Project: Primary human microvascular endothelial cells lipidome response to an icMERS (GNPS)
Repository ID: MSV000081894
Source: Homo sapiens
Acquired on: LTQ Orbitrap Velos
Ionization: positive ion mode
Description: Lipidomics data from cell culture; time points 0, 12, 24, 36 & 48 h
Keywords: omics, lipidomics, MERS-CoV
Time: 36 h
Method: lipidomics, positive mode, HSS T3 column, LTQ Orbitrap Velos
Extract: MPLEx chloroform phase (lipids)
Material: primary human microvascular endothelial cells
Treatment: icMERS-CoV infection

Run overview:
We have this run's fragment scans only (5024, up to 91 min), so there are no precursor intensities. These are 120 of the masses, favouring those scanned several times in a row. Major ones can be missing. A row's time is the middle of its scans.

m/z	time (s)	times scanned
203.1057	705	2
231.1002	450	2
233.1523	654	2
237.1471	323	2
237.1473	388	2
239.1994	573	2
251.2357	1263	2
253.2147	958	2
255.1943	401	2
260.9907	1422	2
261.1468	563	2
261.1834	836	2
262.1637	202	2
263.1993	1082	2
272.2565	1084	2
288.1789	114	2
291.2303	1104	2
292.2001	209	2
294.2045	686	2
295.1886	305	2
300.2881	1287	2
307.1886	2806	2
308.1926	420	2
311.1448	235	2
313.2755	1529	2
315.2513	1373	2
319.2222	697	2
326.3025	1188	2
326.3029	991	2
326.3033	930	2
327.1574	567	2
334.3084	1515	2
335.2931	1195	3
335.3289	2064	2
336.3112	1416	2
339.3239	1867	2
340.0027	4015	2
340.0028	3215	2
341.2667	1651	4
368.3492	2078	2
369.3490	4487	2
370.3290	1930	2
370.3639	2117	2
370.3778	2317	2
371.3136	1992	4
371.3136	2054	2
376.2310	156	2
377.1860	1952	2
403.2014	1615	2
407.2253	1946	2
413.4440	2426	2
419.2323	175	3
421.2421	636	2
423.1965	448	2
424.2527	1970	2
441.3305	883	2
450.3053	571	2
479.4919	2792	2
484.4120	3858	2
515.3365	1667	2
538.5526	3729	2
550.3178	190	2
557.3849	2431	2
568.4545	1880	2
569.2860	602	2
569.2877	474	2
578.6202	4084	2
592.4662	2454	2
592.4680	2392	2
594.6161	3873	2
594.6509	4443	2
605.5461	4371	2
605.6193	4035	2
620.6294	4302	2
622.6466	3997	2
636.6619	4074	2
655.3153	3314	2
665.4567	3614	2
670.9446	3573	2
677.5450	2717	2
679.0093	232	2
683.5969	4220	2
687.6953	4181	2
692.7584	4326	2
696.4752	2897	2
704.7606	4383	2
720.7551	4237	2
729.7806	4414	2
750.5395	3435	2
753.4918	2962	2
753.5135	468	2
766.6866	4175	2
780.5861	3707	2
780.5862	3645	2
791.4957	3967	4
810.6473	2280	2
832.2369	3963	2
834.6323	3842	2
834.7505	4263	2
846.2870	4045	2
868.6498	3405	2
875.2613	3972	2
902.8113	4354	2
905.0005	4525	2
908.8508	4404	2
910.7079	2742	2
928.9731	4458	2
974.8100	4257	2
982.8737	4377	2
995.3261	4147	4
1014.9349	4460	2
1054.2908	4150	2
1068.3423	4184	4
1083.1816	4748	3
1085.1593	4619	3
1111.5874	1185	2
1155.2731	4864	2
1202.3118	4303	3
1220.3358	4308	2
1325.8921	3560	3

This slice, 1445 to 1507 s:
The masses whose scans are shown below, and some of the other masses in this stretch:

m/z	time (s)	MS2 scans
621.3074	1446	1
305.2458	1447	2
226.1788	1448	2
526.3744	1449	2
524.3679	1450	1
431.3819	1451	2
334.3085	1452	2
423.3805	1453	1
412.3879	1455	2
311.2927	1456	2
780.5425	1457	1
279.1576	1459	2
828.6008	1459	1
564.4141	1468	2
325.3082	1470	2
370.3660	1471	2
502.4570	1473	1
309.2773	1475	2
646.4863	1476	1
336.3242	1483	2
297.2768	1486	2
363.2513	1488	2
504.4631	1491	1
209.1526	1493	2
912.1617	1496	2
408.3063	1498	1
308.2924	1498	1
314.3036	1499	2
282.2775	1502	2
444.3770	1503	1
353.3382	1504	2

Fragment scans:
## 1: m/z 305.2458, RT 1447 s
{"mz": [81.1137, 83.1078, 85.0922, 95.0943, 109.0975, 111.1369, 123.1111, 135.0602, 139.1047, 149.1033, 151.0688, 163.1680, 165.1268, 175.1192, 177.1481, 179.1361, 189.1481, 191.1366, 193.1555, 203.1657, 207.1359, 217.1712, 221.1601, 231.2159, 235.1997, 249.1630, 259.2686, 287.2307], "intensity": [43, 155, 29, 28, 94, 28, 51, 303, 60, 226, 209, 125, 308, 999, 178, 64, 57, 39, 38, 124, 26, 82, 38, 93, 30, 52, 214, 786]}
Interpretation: Tentative composition C20H33O2+. Much of the strong signal is not assigned to this ion.

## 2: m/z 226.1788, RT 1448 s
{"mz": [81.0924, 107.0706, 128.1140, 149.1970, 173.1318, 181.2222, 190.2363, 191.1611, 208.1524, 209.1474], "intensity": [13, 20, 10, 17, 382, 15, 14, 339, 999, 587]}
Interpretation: The ion is C13H24NO2+. A better scan would help confirm this. Much of the strong signal is not assigned to this ion.

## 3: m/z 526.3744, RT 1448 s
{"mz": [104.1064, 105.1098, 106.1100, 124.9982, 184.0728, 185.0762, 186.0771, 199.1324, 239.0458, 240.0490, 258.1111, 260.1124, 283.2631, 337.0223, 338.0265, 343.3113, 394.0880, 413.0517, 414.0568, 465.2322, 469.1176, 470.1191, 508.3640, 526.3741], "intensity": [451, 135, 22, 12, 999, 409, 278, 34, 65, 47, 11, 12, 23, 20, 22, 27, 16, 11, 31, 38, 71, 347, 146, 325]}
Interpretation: The ion is C26H55NO7P+. Class: Glycerophospholipids. What was isolated is the M+2 isotope of that ion.

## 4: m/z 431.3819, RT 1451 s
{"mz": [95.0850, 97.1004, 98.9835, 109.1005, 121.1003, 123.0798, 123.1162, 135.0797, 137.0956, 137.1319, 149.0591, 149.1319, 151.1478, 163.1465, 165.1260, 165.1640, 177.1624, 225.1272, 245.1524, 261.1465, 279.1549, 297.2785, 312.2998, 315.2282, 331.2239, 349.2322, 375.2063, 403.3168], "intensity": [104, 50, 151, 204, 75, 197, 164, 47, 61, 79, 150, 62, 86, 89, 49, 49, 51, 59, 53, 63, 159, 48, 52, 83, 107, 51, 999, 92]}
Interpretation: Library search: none. No formula scored well. Low-mass fragments fit 151.1478 C11H19+, 149.1319 C11H17+, 137.1319 C10H17+, 137.0956 C9H13O+, 123.1162 C9H15+, 123.0798 C8H11O+, 121.1003 C9H13+, 109.1005 C8H13+, 95.0850 C7H11+.

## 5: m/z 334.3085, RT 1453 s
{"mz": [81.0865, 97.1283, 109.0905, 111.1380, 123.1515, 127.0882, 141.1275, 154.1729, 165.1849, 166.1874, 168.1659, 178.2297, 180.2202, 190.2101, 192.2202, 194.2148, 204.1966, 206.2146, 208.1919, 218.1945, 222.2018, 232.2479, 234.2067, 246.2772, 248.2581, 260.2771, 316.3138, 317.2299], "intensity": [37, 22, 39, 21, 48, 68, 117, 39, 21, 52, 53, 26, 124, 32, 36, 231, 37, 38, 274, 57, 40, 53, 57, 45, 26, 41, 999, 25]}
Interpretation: The ion is C22H40NO+. A better scan would help confirm this. Much of the strong signal is not assigned to this ion.

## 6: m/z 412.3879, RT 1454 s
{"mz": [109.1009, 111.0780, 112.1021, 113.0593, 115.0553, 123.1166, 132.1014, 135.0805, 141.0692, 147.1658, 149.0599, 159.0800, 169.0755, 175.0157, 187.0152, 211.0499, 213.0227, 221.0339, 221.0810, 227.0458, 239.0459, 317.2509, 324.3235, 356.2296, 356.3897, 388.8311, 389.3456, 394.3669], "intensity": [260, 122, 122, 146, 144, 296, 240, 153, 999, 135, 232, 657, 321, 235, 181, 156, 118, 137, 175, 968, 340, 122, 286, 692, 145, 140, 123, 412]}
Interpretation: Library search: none. No formula scored well. Low-mass fragments fit 141.0692 C11H9+, 135.0805 C9H11O+, 132.1014 C6H14NO2+, 123.1166 C9H15+, 113.0593 C6H9O2+, 109.1009 C8H13+.

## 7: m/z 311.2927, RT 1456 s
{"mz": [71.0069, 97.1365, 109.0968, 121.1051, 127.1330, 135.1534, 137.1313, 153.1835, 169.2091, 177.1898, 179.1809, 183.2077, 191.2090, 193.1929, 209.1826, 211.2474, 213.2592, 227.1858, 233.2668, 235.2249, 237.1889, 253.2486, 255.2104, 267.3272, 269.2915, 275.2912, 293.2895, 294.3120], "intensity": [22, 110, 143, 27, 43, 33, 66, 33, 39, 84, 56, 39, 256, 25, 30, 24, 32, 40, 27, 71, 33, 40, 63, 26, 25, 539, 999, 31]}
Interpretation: Tentative composition C20H39O2+. Much of the strong signal is not assigned to this ion.

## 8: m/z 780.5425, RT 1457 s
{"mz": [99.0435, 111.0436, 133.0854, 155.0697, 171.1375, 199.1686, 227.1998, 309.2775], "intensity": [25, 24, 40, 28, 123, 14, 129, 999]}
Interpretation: C40H78NO13+; most likely C40H74O13 as [M+NH4]+. No structure assigned.
Structure candidates for C40H74O13 [M+NH4]+, most likely first:
  CCCCCCCCC=CCCCCCCCC(=O)OCCOCCOCCOCCOCCOCCOCCOCCOC(=O)CCCCC(=O)O (in silico) 19%
  something else 81%
Peak formulas, by exact mass:
  m/z 171.1375 C10H19O2+
  m/z 227.1998 C14H27O2+
  m/z 309.2775 C20H37O2+

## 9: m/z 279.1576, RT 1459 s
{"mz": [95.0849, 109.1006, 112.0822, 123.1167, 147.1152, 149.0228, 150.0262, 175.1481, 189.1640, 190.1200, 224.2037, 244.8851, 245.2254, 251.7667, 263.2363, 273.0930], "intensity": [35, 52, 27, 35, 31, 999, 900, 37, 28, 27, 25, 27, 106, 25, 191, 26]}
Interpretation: C16H23O4+; most likely C16H22O4 as [M+H]+. No structure assigned.

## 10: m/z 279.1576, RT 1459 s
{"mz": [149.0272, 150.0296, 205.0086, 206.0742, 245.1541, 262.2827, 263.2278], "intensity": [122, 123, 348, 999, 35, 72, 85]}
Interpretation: The ion is C16H23O4+. A better scan would help confirm this. Much of the strong signal is not assigned to this ion.

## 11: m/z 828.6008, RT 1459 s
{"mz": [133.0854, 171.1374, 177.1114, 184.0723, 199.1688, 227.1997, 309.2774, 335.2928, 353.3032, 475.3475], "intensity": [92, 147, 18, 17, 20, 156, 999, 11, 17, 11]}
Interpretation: [M+NH4]+ of C42H82O14; a weak lead is CCCCCCCCC=CCCCCCCCC(=O)OCCOCCOCCOCCOCCOCCOCCOCCOCCOCCOCCOCCO or something close to it.
Structure candidates for C42H82O14 [M+NH4]+, most likely first:
  CCCCCCCCC=CCCCCCCCC(=O)OCCOCCOCCOCCOCCOCCOCCOCCOCCOCCOCCOCCO 45%
  CCCCCCCCC=CCCCCCCCC(=O)C(O)COCCOCCOCCOCCOCCOCCOCCOCCOCCOCCOCCO 13%
  something else 42%
Peak formulas, by exact mass:
  m/z 133.0854 C6H13O3+
  m/z 171.1374 C10H19O2+
  m/z 227.1997 C14H27O2+
  m/z 309.2774 C20H37O2+

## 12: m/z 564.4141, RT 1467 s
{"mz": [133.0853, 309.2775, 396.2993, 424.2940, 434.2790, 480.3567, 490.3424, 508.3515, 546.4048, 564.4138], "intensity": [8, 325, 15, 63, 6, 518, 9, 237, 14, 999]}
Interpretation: Tentative composition C35H54N3O3+.
Peak formulas, by exact mass:
  m/z 309.2775 C20H37O2+
  m/z 424.2940 C26H38N3O2+
  m/z 480.3567 C30H46N3O2+
  m/z 508.3515 C31H46N3O3+
  m/z 564.4138 C35H54N3O3+ (precursor)

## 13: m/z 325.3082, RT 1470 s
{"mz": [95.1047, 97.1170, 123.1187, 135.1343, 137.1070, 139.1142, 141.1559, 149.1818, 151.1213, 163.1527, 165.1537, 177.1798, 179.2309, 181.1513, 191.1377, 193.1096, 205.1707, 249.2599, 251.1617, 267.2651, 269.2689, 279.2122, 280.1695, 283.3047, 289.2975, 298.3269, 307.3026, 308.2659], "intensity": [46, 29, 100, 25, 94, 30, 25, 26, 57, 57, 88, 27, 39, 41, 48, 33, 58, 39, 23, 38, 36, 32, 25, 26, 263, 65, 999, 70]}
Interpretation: The ion is C21H41O2+. A better scan would help confirm this. Much of the strong signal is not assigned to this ion.

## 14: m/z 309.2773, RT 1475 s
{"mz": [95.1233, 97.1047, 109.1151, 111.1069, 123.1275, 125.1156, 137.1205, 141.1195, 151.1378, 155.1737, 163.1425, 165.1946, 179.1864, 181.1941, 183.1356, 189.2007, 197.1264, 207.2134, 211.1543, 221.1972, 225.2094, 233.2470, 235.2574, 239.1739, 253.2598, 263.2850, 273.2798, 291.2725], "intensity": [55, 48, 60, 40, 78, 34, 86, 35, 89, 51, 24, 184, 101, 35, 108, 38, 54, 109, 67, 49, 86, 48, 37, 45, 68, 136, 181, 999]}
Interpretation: C20H37O2+; most likely C20H36O2 as [M+H]+. No structure assigned. Much of the strong signal is not assigned to this ion.

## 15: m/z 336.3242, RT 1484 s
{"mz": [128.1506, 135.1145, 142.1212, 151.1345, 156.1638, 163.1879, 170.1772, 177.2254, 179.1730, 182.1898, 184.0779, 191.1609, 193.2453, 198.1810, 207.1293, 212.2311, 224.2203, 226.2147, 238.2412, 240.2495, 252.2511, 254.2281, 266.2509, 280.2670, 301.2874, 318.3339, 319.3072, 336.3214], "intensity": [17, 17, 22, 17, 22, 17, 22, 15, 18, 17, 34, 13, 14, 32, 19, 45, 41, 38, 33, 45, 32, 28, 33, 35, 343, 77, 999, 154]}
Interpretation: Tentative composition C22H42NO+. A better scan would help confirm this. Much of the strong signal is not assigned to this ion.

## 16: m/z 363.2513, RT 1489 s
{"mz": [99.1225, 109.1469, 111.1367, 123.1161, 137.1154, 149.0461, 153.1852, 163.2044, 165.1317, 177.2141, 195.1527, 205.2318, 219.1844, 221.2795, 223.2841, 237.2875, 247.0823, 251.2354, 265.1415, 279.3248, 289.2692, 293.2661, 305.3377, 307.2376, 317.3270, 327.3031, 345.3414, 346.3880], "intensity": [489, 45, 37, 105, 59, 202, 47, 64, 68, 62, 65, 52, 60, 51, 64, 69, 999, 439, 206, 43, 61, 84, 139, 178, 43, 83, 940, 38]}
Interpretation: The ion is C22H35O4+. A better scan would help confirm this.

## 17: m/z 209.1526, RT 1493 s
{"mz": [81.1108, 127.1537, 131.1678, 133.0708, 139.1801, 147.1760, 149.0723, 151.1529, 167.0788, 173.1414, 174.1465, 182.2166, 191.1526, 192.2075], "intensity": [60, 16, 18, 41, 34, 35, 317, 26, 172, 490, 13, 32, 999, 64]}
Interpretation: The ion is C13H21O2+. A better scan would help confirm this. Much of the strong signal is not assigned to this ion.

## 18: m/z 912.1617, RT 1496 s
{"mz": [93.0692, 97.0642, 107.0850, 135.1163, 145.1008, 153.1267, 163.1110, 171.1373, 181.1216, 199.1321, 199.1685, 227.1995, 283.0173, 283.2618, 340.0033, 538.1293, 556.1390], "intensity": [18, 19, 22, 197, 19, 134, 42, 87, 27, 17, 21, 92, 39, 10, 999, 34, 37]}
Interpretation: [M+H]+ of C27H44N7O20P3S; a weak lead is 3-Hydroxy-3-methylglutaryl-CoA, CC(O)(CC(=O)O)CC(=O)SCCNC(=O)CCNC(=O)C(O)C(C)(C)COP(=O)(O)OP(=O)(O)OCC1OC(n2cnc3c(N)ncnc32)C(O)C1OP(=O)(O)O or something close to it.
Structure candidates for C27H44N7O20P3S [M+H]+, most likely first:
  3-Hydroxy-3-methylglutaryl-CoA, CC(O)(CC(=O)O)CC(=O)SCCNC(=O)CCNC(=O)C(O)C(C)(C)COP(=O)(O)OP(=O)(O)OCC1OC(n2cnc3c(N)ncnc32)C(O)C1OP(=O)(O)O 38%
  something else 62%
Peak formulas, by exact mass:
  m/z 135.1163 C10H15+
  m/z 153.1267 C10H17O+
  m/z 171.1373 C10H19O2+
  m/z 227.1995 C14H27O2+

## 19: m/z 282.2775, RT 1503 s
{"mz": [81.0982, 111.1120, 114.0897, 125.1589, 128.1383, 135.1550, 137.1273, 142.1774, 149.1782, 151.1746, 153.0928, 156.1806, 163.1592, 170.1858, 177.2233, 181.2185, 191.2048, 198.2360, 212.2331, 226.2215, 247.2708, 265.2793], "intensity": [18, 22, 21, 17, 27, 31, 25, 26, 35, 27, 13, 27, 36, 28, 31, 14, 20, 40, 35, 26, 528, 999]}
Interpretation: The ion is C18H36NO+. A better scan would help confirm this. Much of the strong signal is not assigned to this ion.

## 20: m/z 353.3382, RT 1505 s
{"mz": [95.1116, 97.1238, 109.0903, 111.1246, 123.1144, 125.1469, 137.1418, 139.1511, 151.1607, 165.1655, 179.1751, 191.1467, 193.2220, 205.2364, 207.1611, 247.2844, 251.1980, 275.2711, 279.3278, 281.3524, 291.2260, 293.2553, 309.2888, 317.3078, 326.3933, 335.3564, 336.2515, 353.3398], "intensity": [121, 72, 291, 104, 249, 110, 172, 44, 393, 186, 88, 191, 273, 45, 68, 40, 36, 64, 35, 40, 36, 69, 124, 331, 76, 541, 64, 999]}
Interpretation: The ion is C23H45O2+. A better scan would help confirm this. Much of the strong signal is not assigned to this ion.

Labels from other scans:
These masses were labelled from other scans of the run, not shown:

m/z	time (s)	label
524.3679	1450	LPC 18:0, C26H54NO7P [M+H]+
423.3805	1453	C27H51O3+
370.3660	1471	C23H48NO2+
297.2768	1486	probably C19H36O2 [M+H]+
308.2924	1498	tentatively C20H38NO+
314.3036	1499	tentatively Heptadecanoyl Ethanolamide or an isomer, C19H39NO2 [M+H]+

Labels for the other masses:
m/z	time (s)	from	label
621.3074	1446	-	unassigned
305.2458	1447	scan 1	tentatively C20H33O2+ (the spectrum may be mixed)
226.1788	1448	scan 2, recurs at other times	probably C13H24NO2+ (the spectrum may be mixed) (perhaps background, or a peak's tail)
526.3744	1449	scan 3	perhaps an isotope peak of C26H55NO7P+
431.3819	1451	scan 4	unassigned
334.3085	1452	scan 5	probably C22H40NO+ (the spectrum may be mixed)
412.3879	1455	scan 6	unassigned
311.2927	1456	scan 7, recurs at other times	tentatively C20H39O2+ (the spectrum may be mixed) (perhaps background, or a peak's tail)
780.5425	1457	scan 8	probably C40H74O13 [M+NH4]+
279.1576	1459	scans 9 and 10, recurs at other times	probably C16H22O4 [M+H]+ (perhaps background, or a peak's tail)
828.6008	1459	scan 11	tentatively CCCCCCCCC=CCCCCCCCC(=O)OCCOCCOCCOCCOCCOCCOCCOCCOCCOCCOCCOCCO or an isomer, C42H82O14 [M+NH4]+, usually a lab contaminant
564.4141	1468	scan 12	tentatively C35H54N3O3+
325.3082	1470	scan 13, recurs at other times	probably C21H41O2+ (the spectrum may be mixed) (perhaps background, or a peak's tail)
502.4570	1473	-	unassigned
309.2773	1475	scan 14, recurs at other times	probably C20H36O2 [M+H]+ (the spectrum may be mixed) (perhaps background, or a peak's tail)
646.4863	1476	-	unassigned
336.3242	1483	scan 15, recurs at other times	tentatively C22H42NO+ (the spectrum may be mixed) (perhaps background, or a peak's tail)
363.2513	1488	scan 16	probably C22H35O4+
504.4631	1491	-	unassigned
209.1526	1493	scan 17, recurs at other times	probably C13H21O2+ (the spectrum may be mixed) (perhaps background, or a peak's tail)
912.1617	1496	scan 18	tentatively 3-Hydroxy-3-methylglutaryl-CoA or an isomer, C27H44N7O20P3S [M+H]+
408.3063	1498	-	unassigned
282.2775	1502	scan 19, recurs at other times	probably C18H36NO+ (the spectrum may be mixed) (perhaps background, or a peak's tail)
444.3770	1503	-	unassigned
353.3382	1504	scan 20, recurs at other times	probably C23H45O2+ (the spectrum may be mixed) (perhaps background, or a peak's tail)